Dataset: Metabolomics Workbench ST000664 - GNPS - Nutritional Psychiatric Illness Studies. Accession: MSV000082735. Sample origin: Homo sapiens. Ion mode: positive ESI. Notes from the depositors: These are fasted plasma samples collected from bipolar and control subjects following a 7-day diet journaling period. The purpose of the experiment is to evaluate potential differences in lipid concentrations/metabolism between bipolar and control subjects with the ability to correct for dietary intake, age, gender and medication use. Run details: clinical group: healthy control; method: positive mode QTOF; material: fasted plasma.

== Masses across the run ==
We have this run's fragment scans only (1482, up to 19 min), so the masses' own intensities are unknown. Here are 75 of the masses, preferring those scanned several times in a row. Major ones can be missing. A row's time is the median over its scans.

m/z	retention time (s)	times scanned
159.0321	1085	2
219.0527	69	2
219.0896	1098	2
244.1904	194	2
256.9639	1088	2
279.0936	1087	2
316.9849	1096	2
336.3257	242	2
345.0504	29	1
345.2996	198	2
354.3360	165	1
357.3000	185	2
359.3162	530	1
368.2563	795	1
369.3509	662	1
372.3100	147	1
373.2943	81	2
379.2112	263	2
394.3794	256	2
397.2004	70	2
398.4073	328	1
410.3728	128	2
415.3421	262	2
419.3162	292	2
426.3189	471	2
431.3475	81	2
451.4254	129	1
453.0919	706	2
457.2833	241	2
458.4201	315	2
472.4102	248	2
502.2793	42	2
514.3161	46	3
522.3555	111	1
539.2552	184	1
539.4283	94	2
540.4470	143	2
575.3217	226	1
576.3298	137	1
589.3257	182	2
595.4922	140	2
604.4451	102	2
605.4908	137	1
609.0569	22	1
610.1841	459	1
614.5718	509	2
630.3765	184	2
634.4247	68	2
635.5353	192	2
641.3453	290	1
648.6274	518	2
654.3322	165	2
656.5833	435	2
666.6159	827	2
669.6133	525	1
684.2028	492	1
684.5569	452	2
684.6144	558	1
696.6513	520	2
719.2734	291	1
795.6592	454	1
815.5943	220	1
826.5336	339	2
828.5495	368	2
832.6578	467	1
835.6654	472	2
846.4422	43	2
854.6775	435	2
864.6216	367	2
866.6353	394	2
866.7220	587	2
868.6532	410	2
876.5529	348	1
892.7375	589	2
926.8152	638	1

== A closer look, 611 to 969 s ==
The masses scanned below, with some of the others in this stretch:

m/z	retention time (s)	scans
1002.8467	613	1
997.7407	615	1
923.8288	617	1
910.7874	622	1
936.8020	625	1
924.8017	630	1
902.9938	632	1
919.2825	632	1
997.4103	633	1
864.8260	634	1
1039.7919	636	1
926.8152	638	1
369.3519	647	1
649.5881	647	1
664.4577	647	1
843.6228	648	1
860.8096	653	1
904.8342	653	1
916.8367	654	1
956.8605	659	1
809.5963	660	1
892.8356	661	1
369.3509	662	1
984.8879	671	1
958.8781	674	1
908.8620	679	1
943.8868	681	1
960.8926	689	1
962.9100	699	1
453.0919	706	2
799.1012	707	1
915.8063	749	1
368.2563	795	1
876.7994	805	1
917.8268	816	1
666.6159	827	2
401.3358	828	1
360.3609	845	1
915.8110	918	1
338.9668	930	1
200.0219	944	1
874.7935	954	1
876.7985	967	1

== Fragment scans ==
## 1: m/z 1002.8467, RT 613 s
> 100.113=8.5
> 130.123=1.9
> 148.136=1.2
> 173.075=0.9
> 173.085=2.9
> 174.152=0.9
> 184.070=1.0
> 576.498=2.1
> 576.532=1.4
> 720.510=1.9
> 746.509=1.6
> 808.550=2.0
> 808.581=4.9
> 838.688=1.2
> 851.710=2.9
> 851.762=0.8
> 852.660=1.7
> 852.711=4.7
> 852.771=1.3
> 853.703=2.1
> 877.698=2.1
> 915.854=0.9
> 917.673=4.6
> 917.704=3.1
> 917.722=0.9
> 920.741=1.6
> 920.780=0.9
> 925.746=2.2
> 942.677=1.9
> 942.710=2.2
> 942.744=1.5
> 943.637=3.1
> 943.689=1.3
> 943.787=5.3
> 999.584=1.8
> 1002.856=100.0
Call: Tentative composition C65H112NO6+.

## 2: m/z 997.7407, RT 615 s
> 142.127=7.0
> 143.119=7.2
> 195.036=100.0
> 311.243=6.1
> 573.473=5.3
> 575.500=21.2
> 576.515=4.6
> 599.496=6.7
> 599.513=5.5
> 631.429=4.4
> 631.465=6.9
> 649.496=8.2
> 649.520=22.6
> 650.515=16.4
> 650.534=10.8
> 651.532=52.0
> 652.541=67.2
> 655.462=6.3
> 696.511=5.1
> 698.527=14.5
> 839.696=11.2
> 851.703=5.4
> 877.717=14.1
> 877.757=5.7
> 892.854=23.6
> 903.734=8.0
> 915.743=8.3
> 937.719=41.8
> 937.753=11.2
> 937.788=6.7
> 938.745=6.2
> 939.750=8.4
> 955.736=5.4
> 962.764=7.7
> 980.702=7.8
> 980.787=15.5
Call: Losses from the precursor: C2H4O2 to 937.719. Low-mass fragments fit 143.119 C7H15N2O+.

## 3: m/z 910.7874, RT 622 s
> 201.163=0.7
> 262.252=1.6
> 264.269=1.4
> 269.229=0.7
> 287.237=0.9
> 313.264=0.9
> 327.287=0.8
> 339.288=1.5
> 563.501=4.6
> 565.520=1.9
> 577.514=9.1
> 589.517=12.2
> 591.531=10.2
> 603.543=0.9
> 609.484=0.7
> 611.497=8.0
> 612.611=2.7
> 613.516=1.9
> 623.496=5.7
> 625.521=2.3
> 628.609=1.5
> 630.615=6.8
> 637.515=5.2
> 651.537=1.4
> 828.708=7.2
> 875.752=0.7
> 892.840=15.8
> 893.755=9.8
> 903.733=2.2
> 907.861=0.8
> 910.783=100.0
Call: Ion formula C58H104NO6+; adduct and structure open. Likely class: Glycerolipids.
Annotated peaks: 201.163 C15H21+ | 262.252 C18H32N+ | 264.269 C18H34N+ | 269.229 C20H29+ | 287.237 C20H31O+ | 339.288 C21H39O3+ | 563.501 C36H67O4+ | 565.520 C36H69O4+ | 589.517 C38H69O4+ | 612.611 C42H78NO+ | 613.516 C40H69O4+ | 623.496 C40H65NO4+• | 625.521 C41H69O4+ | 630.615 C42H80NO2+ | 651.537 C43H71O4+ | 828.708 C52H94NO6+ | 875.752 C58H99O5+ | 893.755 C58H101O6+ | 910.783 precursor

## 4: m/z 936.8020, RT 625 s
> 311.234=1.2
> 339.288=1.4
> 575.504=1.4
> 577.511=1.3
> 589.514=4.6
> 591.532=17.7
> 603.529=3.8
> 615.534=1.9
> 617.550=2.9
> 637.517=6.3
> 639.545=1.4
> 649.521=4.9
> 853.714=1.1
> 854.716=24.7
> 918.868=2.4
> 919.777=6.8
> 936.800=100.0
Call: Lipid: TG 57:7 (C60H102O6, [M+NH4]+). Only the total of carbons and double bonds is known.
Annotated peaks: 339.288 C21H39O3+ | 575.504 C37H67O4+ | 591.532 C38H71O4+ | 615.534 C40H71O4+ | 617.550 C40H73O4+ | 637.517 C42H69O4+ | 649.521 C43H69O4+ | 854.716 C58H94O4+• | 919.777 C60H103O6+ | 936.800 precursor

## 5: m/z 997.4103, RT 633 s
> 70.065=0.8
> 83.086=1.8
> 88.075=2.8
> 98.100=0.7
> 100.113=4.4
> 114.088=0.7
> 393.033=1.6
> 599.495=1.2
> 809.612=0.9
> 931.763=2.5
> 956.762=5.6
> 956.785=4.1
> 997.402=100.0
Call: Low-mass fragments fit 100.113 C6H14N+, 88.075 C4H10NO+, 83.086 C6H11+, 70.065 C4H8N+.

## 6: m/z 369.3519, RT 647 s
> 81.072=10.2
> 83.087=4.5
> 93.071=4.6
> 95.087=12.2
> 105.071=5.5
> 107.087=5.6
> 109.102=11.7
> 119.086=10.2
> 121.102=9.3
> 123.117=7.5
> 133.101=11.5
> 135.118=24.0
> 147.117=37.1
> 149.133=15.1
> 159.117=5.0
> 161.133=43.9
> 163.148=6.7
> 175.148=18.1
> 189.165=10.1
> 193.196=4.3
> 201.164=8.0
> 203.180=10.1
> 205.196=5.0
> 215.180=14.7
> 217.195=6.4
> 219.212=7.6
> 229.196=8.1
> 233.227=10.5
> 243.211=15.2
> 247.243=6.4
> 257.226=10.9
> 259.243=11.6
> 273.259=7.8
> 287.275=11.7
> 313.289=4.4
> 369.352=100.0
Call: Ion formula C27H45+; adduct and structure open. Likely class: Steroids and steroid derivatives.
Annotated peaks: 93.071 C7H9+ | 95.087 C7H11+ | 105.071 C8H9+ | 107.087 C8H11+ | 109.102 C8H13+ | 119.086 C9H11+ | 121.102 C9H13+ | 123.117 C9H15+ | 133.101 C10H13+ | 135.118 C10H15+ | 147.117 C11H15+ | 149.133 C11H17+ | 159.117 C12H15+ | 161.133 C12H17+ | 163.148 C12H19+ | 175.148 C13H19+ | 189.165 C14H21+ | 193.196 C14H25+ | 201.164 C15H21+ | 203.180 C15H23+ | 205.196 C15H25+ | 215.180 C16H23+ | 217.195 C16H25+ | 219.212 C16H27+ | 229.196 C17H25+ | 233.227 C17H29+ | 243.211 C18H27+ | 247.243 C18H31+ | 257.226 C19H29+ | 259.243 C19H31+ | 273.259 C20H33+ | 287.275 C21H35+ | 313.289 C23H37+ | 369.352 precursor

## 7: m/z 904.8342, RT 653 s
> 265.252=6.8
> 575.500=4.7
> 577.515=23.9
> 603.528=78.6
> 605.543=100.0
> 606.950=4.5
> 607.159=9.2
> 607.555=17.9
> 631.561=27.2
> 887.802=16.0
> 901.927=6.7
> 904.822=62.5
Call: Tentative composition C57H110NO6+. Another ion of the same compound would help confirm this.

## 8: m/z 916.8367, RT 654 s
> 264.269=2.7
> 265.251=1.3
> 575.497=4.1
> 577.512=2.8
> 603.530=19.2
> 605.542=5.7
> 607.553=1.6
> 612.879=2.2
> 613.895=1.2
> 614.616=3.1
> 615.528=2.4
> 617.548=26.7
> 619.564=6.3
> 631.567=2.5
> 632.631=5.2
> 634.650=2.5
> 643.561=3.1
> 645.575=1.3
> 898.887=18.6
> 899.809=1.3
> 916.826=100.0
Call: Formula only (level 4): ion C58H110NO6+; adduct uncertain.
Annotated peaks: 264.269 C18H34N+ | 605.542 C38H71NO4+• | 617.548 C40H73O4+ | 619.564 C40H75O4+ | 631.567 C41H75O4+ | 632.631 C42H82NO2+ | 634.650 C42H84NO2+ | 899.809 C58H107O6+ | 916.826 precursor

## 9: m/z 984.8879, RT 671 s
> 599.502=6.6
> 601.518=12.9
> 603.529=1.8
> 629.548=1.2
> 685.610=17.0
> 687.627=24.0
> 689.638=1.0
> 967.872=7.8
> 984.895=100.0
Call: C63H118NO6+; most likely C63H114O6 as [M+NH4]+. No structure assigned. Likely class: Glycerolipids.
Annotated peaks: 599.502 C39H67O4+ | 601.518 C39H69O4+ | 629.548 C41H73O4+ | 685.610 C45H81O4+ | 687.627 C45H83O4+ | 967.872 C63H115O6+ | 984.895 precursor

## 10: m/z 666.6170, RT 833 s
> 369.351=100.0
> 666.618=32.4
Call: Level 3: CE 18:2 | C45H76O2 | [M+NH4]+.
Annotated peaks: 369.351 C27H45+ | 666.618 precursor

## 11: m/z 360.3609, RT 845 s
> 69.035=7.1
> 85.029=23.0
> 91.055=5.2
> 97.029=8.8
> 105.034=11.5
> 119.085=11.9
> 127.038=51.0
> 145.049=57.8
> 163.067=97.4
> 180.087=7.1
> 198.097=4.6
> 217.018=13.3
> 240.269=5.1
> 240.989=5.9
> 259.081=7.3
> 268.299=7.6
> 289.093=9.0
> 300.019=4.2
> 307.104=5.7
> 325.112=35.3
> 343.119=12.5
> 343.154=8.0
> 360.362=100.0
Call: Low-mass fragments fit 119.085 C9H11+, 91.055 C7H7+, 85.029 C4H5O2+.

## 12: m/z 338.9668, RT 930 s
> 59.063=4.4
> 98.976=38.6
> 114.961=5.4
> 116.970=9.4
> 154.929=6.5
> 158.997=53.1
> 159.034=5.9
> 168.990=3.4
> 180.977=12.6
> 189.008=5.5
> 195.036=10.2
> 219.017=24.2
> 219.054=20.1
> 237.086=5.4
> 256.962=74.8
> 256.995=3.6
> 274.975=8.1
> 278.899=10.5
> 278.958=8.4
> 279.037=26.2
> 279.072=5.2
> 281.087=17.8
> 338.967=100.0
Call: Reads as inorganic or metal-containing ion.

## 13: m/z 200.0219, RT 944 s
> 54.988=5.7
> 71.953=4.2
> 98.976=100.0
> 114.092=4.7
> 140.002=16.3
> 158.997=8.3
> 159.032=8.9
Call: Probably not a sample metabolite as such: calcium adduct ion, CaC6H10NO4+.

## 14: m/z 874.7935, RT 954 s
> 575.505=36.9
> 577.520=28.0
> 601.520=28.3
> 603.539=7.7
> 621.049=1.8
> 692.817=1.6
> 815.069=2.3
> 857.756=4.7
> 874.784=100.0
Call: C55H104NO6+; most likely C55H100O6 as [M+NH4]+. No structure assigned. Likely class: Glycerolipids.
Annotated peaks: 575.505 C37H67O4+ | 577.520 C37H69O4+ | 601.520 C39H69O4+ | 603.539 C39H71O4+ | 857.756 C55H101O6+ | 874.784 precursor

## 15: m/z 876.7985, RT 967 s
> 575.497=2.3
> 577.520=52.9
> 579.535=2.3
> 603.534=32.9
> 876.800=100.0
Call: Lipid: TG 52:2 (C55H102O6, [M+NH4]+).
Annotated peaks: 577.520 C37H69O4+ | 579.535 C37H71O4+ | 603.534 C39H71O4+ | 876.800 precursor

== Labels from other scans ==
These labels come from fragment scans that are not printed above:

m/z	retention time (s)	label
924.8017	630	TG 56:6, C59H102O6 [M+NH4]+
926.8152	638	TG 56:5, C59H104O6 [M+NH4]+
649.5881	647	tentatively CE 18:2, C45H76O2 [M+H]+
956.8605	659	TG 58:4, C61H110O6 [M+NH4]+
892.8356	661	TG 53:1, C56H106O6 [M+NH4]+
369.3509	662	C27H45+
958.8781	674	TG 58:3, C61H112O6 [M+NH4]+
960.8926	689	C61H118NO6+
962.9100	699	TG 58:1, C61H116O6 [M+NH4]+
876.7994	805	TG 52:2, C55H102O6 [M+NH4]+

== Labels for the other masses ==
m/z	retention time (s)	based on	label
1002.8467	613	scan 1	tentatively C65H112NO6+
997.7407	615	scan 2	no label
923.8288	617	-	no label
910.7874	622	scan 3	C58H104NO6+
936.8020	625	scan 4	TG 57:7, C60H102O6 [M+NH4]+
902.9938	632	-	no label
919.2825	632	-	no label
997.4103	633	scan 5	no label
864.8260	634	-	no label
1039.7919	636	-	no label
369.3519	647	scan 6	C27H45+
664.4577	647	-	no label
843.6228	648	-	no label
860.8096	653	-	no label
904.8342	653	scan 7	tentatively C57H110NO6+
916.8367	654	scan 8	C58H110NO6+
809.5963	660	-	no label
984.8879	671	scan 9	probably C63H114O6 [M+NH4]+
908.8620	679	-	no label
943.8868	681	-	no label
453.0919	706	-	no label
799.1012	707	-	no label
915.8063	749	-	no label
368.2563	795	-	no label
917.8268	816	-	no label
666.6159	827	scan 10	CE 18:2, C45H76O2 [M+NH4]+
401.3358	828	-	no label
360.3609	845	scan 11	no label
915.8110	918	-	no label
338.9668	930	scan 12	probably an inorganic or metal-containing ion
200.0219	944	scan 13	probably a calcium adduct ion
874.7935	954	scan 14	probably C55H100O6 [M+NH4]+
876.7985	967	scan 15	TG 52:2, C55H102O6 [M+NH4]+